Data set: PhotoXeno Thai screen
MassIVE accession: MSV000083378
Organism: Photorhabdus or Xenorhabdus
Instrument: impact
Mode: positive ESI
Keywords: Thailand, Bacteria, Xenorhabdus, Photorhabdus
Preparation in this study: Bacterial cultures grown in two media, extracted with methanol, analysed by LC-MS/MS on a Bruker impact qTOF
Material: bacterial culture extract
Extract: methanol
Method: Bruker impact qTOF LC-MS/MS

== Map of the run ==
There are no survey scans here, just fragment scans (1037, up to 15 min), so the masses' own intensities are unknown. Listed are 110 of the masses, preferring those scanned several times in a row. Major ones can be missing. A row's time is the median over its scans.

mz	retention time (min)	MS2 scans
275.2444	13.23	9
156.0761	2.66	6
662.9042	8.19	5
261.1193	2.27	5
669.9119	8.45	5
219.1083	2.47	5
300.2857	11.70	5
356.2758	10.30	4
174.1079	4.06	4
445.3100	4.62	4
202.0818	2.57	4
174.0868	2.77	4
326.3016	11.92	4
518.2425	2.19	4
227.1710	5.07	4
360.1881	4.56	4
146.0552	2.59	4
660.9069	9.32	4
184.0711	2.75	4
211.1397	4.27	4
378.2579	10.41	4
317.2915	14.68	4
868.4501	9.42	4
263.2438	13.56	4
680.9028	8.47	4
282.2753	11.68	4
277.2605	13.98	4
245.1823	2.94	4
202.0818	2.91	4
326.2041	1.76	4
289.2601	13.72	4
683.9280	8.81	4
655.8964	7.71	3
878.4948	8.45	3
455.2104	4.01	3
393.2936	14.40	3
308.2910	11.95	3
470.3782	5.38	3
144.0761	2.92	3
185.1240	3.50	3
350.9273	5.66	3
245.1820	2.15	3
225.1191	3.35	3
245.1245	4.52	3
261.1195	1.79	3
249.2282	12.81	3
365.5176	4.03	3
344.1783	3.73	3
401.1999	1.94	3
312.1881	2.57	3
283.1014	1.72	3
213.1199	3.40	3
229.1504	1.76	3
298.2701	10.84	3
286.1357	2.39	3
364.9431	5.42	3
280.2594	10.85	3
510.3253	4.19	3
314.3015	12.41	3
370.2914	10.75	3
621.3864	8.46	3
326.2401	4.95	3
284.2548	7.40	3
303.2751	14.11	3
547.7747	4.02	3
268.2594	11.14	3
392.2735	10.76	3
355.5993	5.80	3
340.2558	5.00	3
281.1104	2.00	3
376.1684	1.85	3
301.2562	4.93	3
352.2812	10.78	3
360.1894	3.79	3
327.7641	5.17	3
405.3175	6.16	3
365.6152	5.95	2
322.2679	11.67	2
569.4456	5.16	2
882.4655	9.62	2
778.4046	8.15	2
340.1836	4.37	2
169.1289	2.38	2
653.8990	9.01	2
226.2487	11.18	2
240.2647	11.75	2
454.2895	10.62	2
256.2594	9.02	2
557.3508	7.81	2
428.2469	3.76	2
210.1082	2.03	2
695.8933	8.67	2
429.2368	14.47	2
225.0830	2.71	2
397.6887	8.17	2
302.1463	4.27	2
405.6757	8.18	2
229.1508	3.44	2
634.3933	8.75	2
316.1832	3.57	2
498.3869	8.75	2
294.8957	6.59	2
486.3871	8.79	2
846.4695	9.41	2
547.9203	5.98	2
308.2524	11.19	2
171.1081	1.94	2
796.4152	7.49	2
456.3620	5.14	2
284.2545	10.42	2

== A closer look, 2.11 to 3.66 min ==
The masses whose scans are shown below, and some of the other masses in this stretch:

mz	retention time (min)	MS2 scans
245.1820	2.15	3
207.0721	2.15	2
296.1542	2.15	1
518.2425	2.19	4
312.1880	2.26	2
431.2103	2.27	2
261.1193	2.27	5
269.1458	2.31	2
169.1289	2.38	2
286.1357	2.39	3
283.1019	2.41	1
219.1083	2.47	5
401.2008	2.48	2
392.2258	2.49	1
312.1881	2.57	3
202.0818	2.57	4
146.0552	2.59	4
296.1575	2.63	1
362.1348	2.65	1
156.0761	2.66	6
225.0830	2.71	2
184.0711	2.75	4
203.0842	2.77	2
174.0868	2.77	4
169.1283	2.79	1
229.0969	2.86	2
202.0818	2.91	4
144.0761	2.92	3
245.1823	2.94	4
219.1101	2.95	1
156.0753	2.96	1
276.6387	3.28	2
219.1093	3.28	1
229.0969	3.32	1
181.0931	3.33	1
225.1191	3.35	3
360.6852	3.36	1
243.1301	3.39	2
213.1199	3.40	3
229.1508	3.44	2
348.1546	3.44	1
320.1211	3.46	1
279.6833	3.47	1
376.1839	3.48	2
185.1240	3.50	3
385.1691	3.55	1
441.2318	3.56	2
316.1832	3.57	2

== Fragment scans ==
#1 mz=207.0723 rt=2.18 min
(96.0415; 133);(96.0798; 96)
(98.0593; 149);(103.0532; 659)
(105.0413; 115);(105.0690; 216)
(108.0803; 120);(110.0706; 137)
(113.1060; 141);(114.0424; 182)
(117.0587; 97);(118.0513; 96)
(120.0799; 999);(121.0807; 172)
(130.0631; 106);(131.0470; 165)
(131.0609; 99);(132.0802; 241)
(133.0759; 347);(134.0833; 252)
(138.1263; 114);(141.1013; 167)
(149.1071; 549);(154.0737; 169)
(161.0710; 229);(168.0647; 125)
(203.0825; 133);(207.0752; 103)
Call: Ion formula probably C10H11N2O3+.
Fragment ions:
m/z 207.0752 precursor
m/z 168.0647 C8H10NO3+ loss of C2HN
m/z 161.0710 C9H9N2O+ loss of CH2O2
m/z 133.0759 C8H9N2+ loss of C2H2O3
m/z 132.0802 C9H10N+ loss of CHNO3
m/z 131.0609 C8H7N2+ loss of C2H4O3
m/z 131.0470 C9H7O+ loss of CH4N2O2
m/z 130.0631 C9H8N+ loss of CH3NO3
m/z 120.0799 C8H10N+ loss of C2HNO3
m/z 108.0803 C7H10N+ loss of C3HNO3
m/z 105.0690 C8H9+
m/z 103.0532 C8H7+
m/z 98.0593 C5H8NO+

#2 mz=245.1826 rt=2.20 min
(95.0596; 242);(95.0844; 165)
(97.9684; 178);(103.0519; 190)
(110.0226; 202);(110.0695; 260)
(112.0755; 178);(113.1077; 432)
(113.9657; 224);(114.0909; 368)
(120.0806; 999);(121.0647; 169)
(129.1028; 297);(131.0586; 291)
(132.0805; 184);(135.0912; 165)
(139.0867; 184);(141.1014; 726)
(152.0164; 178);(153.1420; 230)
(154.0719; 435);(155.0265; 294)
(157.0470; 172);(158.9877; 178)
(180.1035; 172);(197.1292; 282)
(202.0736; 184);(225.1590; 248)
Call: Low-mass fragments fit 113.1077 C6H13N2+. Tentative formulas, best first: C12H25N2O3+, score 0.15. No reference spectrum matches.

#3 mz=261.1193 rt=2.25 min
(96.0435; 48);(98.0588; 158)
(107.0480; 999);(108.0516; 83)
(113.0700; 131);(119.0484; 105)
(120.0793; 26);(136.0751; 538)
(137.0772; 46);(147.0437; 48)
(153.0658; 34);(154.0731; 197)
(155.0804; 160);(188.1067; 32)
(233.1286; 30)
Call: [M+H]+ of C14H16N2O3; probably cyclo(tyrosyl-prolyl), O=C1NC(Cc2ccc(O)cc2)C(=O)N2CCCC12 or a near isomer. Likely class: Carboxylic acids and derivatives.
Fragment ions:
m/z 155.0804 C7H11N2O2+
m/z 147.0437 C9H7O2+
m/z 136.0751 C8H10NO+
m/z 119.0484 C8H7O+
m/z 113.0700 C5H9N2O+
m/z 107.0480 C7H7O+
m/z 98.0588 C5H8NO+
m/z 96.0435 C5H6NO+

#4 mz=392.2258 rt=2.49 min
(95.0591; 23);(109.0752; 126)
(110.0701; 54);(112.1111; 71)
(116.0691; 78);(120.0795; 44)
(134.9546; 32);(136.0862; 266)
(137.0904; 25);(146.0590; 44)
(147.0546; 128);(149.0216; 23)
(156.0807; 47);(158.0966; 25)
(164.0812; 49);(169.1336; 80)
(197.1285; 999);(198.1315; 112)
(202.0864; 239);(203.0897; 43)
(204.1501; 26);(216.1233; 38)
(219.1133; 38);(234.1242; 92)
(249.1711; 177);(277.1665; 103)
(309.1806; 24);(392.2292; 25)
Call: Low-mass fragments fit 116.0691 C5H10NO2+, 112.1111 C7H14N+. No formula scored well. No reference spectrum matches.

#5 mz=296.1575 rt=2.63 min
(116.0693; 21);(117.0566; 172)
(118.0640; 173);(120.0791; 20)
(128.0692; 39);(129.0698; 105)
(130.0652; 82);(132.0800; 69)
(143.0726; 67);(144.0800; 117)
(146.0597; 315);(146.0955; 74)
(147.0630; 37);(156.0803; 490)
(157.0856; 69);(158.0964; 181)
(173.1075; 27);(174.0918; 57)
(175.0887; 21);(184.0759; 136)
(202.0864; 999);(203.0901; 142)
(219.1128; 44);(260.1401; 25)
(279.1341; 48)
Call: Tentative formulas, best first: C14H22N3O4+, score 0.87. Top candidate: [M+H]+ of C14H21N3O4. Under C14H22N3O4+: fragment formulas: 279.1341 C14H19N2O4+, 219.1128 C12H15N2O2+, 202.0864 C12H12NO2+, 184.0759 C12H10NO+, 174.0918 C11H12NO+, 158.0964 C11H12N+, 156.0803 C11H10N+, 146.0955 C10H12N+, 146.0597 C9H8NO+, 144.0800 C10H10N+, 132.0800 C9H10N+, 130.0652 C9H8N+, 129.0698 C10H9+, 118.0640 C8H8N+. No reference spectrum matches.

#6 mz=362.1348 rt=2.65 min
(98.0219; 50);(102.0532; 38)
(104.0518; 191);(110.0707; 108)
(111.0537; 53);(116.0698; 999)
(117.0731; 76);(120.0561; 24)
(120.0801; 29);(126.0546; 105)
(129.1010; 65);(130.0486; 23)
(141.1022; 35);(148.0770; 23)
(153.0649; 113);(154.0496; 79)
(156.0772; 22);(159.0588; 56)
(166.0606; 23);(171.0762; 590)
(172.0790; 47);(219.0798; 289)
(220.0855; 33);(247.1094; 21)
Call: Tentatively Asp-Met-Pro, CSCCC(NC(=O)C(N)CC(=O)O)C(=O)N1CCCC1C(=O)O or a related isomer (C14H23N3O6S, [M+H]+). Likely class: Carboxylic acids and derivatives.
Candidates for C14H23N3O6S [M+H]+, with the chance of each:
Asp-Met-Pro, CSCCC(NC(=O)C(N)CC(=O)O)C(=O)N1CCCC1C(=O)O: 0.41
Met-Asp-Pro, CSCCC(N)C(=O)NC(CC(=O)O)C(=O)N1CCCC1C(=O)O: 0.04
something else: 0.55
Fragment ions:
m/z 219.0798 C8H15N2O3S+
m/z 171.0762 C7H11N2O3+
m/z 159.0588 C6H11N2OS+
m/z 154.0496 C7H8NO3+
m/z 153.0649 C7H9N2O2+
m/z 126.0546 C6H8NO2+
m/z 116.0698 C5H10NO2+
m/z 111.0537 C5H7N2O+
m/z 110.0707 C5H8N3+
m/z 104.0518 C4H10NS+
m/z 98.0219 C4H4NO2+

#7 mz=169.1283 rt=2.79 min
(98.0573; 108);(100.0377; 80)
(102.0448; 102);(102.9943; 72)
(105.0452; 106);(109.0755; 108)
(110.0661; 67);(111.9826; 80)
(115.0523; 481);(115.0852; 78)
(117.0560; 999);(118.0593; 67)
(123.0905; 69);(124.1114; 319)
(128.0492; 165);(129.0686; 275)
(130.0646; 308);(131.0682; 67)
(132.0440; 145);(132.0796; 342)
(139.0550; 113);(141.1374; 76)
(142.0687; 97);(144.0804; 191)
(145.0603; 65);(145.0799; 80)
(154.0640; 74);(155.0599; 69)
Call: No formula scored well. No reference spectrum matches.

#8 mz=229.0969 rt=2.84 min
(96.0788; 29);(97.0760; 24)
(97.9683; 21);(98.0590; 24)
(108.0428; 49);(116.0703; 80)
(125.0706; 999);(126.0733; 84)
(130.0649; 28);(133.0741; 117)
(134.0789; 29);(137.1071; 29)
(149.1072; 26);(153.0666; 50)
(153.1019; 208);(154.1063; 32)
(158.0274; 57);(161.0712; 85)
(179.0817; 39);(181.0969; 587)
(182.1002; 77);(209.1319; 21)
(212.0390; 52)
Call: Ion C10H17N2O2S+, likely [M+H]+ of C10H16N2O2S; structure open. A better scan would help confirm this.
Candidates for C10H16N2O2S [M+H]+, with the chance of each:
cyclo(methionylpropyl), CSCCC1NC(=O)C2CCCN2C1=O: 0.43
something else: 0.57
Fragment ions:
m/z 181.0969 C9H13N2O2+ loss of CH4S
m/z 161.0712 C9H9N2O+
m/z 158.0274 C6H8NO2S+ loss of C4H9N
m/z 153.1019 C8H13N2O+ loss of C2H4OS
m/z 133.0741 C8H9N2+
m/z 125.0706 C6H9N2O+
m/z 116.0703 C5H10NO2+
m/z 108.0428 C6H6NO+

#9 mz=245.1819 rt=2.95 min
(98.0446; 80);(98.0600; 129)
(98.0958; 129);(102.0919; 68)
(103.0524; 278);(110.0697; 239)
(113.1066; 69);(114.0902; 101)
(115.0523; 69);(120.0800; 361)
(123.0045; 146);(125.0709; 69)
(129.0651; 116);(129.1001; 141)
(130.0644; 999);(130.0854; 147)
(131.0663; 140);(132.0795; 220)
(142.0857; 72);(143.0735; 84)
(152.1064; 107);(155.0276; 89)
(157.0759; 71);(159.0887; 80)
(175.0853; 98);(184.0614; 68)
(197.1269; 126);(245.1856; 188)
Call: No formula scored well. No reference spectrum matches.

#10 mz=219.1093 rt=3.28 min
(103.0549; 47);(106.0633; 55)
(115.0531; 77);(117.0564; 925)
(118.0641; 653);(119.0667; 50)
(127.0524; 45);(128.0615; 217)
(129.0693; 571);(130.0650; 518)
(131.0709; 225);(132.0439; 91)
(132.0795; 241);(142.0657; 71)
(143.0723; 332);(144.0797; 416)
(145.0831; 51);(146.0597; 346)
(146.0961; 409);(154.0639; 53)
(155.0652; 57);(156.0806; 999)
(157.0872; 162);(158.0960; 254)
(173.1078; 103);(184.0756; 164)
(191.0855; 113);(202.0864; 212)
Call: Ion C12H15N2O2+, likely [M+H]+ of C12H14N2O2; structure open.
Fragment ions:
m/z 202.0864 C12H12NO2+ loss of NH3
m/z 184.0756 C12H10NO+ loss of H2O + NH3
m/z 173.1078 C11H13N2+ loss of CH2O2
m/z 158.0960 C11H12N+ loss of CH3NO2
m/z 156.0806 C11H10N+ loss of CH5NO2
m/z 154.0639 C11H8N+
m/z 146.0961 C10H12N+ loss of C2H3NO2
m/z 146.0597 C9H8NO+ loss of C3H7NO
m/z 144.0797 C10H10N+ loss of C2H5NO2
m/z 142.0657 C10H8N+ loss of C2H7NO2
m/z 132.0795 C9H10N+ loss of C3H5NO2
m/z 132.0439 C8H6NO+ loss of C4H9NO
m/z 130.0650 C9H8N+ loss of C3H7NO2
m/z 129.0693 C10H9+ loss of C2H6N2O2
m/z 127.0524 C10H7+ loss of C2H8N2O2
m/z 118.0641 C8H8N+
m/z 115.0531 C9H7+
m/z 106.0633 C7H8N+
m/z 103.0549 C8H7+

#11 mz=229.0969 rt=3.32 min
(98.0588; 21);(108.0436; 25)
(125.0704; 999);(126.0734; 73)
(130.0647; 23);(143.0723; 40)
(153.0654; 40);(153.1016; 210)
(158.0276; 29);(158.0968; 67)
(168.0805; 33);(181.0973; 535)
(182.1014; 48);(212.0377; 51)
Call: Tentatively cyclo(methionylpropyl), CSCCC1NC(=O)C2CCCN2C1=O or a related isomer (C10H16N2O2S, [M+H]+).
Fragment ions:
m/z 181.0973 C9H13N2O2+ loss of CH4S
m/z 153.1016 C8H13N2O+ loss of C2H4OS
m/z 125.0704 C6H9N2O+

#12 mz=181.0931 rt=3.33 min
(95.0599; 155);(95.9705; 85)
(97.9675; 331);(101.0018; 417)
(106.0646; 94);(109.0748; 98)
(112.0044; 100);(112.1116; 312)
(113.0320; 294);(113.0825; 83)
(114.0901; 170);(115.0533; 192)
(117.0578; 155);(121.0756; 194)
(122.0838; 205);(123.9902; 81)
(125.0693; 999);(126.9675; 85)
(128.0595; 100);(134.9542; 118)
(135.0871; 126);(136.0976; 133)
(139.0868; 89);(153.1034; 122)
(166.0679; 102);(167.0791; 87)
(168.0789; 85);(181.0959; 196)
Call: Losses from the precursor: CH2O2 to 135.0871, C5H8 to 113.0320. Low-mass fragments fit 113.0320 C4H5N2O2+, 112.1116 C7H14N+. No formula scored well. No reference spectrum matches.

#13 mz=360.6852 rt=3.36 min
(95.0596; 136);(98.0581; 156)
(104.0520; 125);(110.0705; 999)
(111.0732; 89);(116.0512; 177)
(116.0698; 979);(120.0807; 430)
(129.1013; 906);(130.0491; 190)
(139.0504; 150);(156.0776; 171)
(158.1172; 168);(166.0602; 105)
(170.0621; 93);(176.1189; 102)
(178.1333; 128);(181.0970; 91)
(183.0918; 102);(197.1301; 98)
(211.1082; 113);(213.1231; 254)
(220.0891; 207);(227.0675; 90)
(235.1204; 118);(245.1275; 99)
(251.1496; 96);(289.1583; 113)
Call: Low-mass fragments fit 116.0698 C5H10NO2+. No formula scored well. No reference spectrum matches.

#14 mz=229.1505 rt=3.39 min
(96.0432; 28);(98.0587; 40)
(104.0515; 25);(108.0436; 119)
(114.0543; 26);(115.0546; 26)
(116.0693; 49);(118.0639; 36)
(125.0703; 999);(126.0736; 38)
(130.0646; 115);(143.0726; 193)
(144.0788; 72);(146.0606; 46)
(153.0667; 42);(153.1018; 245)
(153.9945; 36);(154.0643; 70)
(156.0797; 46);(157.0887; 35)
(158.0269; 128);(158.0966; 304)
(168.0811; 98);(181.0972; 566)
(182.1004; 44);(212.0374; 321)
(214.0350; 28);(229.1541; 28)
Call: Ion formula probably C11H21N2O3+. A better scan would help confirm this.
Fragment ions:
m/z 229.1541 precursor
m/z 181.0972 C9H13N2O2+
m/z 158.0966 C11H12N+
m/z 153.1018 C8H13N2O+ loss of C3H8O2
m/z 130.0646 C9H8N+
m/z 125.0703 C6H9N2O+
m/z 116.0693 C5H10NO2+
m/z 108.0436 C6H6NO+
m/z 98.0587 C5H8NO+

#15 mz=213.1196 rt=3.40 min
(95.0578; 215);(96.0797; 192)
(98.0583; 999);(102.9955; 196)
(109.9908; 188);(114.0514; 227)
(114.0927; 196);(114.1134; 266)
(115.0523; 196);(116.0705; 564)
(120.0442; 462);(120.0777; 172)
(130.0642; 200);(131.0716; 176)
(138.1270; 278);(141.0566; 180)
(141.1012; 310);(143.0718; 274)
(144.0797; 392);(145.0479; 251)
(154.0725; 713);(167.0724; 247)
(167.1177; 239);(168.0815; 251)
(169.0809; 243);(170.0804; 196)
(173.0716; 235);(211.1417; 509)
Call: Low-mass fragments fit 116.0705 C5H10NO2+. Tentative formulas, best first: C10H17N2O3+, score 0.34. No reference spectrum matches.

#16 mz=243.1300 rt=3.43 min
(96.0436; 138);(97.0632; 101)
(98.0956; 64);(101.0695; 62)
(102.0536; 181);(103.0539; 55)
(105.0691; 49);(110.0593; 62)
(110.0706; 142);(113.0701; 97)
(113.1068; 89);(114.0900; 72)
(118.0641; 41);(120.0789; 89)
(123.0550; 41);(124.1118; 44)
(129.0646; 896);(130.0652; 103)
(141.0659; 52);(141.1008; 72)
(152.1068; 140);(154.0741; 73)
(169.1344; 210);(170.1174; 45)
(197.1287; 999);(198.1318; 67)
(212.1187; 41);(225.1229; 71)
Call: Ion formula probably C11H19N2O4+. A better scan would help confirm this.
Candidates for C11H18N2O4 [M+H]+, with the chance of each:
Pyroglutamylleucine, CC(C)CC(NC(=O)C1CCC(=O)N1)C(=O)O: 0.07
CC(C)CC1NC(=O)C(CCC(=O)O)NC1=O: 0.03
something else: 0.90
Fragment ions:
m/z 225.1229 C11H17N2O3+ loss of H2O
m/z 197.1287 C10H17N2O2+ loss of CH2O2
m/z 170.1174 C9H16NO2+ loss of C2H3NO2
m/z 169.1344 C9H17N2O+ loss of C2H2O3
m/z 152.1068 C9H14NO+ loss of C2H5NO3
m/z 141.1008 C7H13N2O+
m/z 141.0659 C6H9N2O2+
m/z 129.0646 C5H9N2O2+
m/z 124.1118 C8H14N+
m/z 123.0550 C6H7N2O+
m/z 120.0789 C8H10N+
m/z 118.0641 C8H8N+
m/z 114.0900 C6H12NO+
m/z 113.1068 C6H13N2+
m/z 113.0701 C5H9N2O+
m/z 110.0593 C6H8NO+
m/z 105.0691 C8H9+
m/z 103.0539 C8H7+
m/z 102.0536 C4H8NO2+
m/z 101.0695 C4H9N2O+
m/z 98.0956 C6H12N+
m/z 97.0632 C6H9O+
m/z 96.0436 C5H6NO+

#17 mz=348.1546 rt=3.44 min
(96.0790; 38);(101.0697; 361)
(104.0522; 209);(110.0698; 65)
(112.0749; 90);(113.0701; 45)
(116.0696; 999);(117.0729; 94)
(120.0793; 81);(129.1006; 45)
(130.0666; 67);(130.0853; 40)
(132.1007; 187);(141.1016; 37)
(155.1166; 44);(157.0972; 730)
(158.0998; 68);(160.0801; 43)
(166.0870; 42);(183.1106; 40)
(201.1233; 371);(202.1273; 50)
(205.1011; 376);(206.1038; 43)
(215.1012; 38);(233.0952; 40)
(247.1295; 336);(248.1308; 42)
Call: Ion C14H26N3O5S+, likely [M+H]+ of C14H25N3O5S; structure open.
Candidates for C14H25N3O5S [M+H]+, with the chance of each:
Thr-Met-Pro, CSCCC(NC(=O)C(N)C(C)O)C(=O)N1CCCC1C(=O)O: 0.24
something else: 0.76
Fragment ions:
m/z 233.0952 C9H17N2O3S+
m/z 201.1233 C9H17N2O3+
m/z 157.0972 C7H13N2O2+
m/z 155.1166 C8H15N2O+
m/z 132.1007 C6H14NO2+
m/z 130.0666 C6H12NS+
m/z 120.0793 C8H10N+
m/z 116.0696 C5H10NO2+
m/z 113.0701 C5H9N2O+
m/z 112.0749 C6H10NO+
m/z 110.0698 C5H8N3+
m/z 104.0522 C4H10NS+
m/z 101.0697 C4H9N2O+

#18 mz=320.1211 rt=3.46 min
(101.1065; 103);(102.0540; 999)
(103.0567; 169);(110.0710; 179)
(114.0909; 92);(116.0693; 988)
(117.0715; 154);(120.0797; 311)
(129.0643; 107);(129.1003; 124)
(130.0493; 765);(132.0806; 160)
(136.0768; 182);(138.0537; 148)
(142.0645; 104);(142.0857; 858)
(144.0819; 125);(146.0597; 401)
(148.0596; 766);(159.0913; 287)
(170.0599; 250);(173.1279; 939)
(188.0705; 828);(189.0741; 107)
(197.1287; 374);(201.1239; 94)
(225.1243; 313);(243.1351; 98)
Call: Ion formula probably C15H18N3O5+.
Fragment ions:
m/z 188.0705 C11H10NO2+
m/z 170.0599 C11H8NO+
m/z 159.0913 C10H11N2+
m/z 148.0596 C5H10NO4+
m/z 146.0597 C9H8NO+
m/z 142.0857 C7H12NO2+
m/z 142.0645 C10H8N+
m/z 138.0537 C7H8NO2+
m/z 136.0768 C8H10NO+
m/z 132.0806 C9H10N+
m/z 130.0493 C5H8NO3+
m/z 129.0643 C5H9N2O2+
m/z 120.0797 C8H10N+
m/z 116.0693 C5H10NO2+
m/z 114.0909 C6H12NO+
m/z 110.0710 C5H8N3+
m/z 102.0540 C4H8NO2+
m/z 101.1065 C5H13N2+

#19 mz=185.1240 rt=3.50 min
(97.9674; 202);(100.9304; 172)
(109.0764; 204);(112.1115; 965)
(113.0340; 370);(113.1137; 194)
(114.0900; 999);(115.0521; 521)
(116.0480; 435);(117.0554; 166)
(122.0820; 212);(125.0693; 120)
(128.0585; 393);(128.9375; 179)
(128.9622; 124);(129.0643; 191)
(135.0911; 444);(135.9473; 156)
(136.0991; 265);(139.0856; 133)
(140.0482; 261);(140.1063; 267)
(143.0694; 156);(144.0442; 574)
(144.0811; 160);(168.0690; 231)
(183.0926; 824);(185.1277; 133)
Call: Low-mass fragments fit 112.1115 C7H14N+. No formula scored well. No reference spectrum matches.

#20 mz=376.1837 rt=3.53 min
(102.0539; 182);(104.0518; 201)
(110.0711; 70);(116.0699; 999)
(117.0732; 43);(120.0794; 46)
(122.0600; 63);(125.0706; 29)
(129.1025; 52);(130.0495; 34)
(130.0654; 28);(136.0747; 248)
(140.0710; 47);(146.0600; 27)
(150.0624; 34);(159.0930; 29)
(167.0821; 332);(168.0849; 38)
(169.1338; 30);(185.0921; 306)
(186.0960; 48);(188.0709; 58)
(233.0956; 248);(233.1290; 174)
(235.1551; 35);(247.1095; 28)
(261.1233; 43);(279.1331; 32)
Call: Ion formula probably C19H26N3O5+.
Candidates for C19H25N3O5 [M+H]+, with the chance of each:
Pro-Tyr-Pro, O=C(NC(Cc1ccc(O)cc1)C(=O)N1CCCC1C(=O)O)C1CCCN1: 0.38
something else: 0.62
Fragment ions:
m/z 261.1233 C14H17N2O3+
m/z 233.0956 C17H13O+
m/z 188.0709 C11H10NO2+
m/z 185.0921 C8H13N2O3+
m/z 167.0821 C8H11N2O2+
m/z 140.0710 C7H10NO2+
m/z 136.0747 C8H10NO+
m/z 122.0600 C7H8NO+
m/z 120.0794 C8H10N+
m/z 116.0699 C5H10NO2+
m/z 110.0711 C5H8N3+
m/z 102.0539 C4H8NO2+

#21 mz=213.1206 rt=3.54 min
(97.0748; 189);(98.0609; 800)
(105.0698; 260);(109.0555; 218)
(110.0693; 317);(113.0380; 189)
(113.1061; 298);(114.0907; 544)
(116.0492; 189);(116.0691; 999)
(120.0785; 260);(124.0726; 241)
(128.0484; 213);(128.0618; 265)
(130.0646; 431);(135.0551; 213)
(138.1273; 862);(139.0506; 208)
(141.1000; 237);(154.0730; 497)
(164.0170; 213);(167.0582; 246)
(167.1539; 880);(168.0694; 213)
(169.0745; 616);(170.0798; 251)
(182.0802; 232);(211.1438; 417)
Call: Losses from the precursor: CH5N to 182.0802. Low-mass fragments fit 116.0691 C5H10NO2+, 113.1061 C6H13N2+. No formula scored well. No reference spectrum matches.

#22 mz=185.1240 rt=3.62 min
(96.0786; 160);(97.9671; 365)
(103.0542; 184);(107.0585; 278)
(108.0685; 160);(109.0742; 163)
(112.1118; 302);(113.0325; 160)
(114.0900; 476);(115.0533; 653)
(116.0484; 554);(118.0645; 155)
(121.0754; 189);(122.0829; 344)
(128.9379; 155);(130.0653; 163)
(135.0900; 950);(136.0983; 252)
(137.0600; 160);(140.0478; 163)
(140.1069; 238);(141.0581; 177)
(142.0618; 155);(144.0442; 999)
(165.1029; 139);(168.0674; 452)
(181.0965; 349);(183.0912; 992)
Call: Low-mass fragments fit 112.1118 C7H14N+. No formula scored well. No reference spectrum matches.

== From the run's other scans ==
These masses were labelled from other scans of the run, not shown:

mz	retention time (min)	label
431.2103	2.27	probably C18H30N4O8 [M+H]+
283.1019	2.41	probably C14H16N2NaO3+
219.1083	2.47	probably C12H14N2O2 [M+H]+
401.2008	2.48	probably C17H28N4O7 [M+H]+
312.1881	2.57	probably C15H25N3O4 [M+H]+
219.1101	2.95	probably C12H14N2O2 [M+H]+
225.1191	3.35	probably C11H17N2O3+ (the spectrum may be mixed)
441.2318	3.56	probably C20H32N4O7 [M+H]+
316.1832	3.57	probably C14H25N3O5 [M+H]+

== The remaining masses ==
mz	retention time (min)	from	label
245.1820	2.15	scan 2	unassigned
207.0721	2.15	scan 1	tentatively C10H11N2O3+
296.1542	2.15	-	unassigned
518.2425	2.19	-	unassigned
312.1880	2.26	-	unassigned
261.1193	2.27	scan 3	likely cyclo(tyrosyl-prolyl) or an isomer, C14H16N2O3 [M+H]+
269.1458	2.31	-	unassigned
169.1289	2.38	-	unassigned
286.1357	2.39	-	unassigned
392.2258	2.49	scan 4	unassigned
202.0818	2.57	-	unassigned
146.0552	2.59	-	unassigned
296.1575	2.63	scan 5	unassigned
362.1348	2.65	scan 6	tentatively Asp-Met-Pro or an isomer, C14H23N3O6S [M+H]+
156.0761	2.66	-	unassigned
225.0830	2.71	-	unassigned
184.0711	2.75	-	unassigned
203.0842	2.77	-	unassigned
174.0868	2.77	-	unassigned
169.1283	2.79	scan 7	unassigned
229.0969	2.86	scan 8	probably C10H16N2O2S [M+H]+
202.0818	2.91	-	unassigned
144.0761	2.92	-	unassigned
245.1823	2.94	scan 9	unassigned
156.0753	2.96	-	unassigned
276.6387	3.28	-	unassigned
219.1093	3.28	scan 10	probably C12H14N2O2 [M+H]+
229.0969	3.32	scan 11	tentatively cyclo(methionylpropyl) or an isomer, C10H16N2O2S [M+H]+
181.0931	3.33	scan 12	unassigned
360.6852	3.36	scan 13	unassigned
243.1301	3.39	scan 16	tentatively C11H19N2O4+
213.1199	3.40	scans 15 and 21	unassigned
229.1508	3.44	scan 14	tentatively C11H21N2O3+
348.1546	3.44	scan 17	probably C14H25N3O5S [M+H]+
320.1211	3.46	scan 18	tentatively C15H18N3O5+
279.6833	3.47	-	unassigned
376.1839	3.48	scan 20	tentatively C19H26N3O5+
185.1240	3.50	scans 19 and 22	unassigned
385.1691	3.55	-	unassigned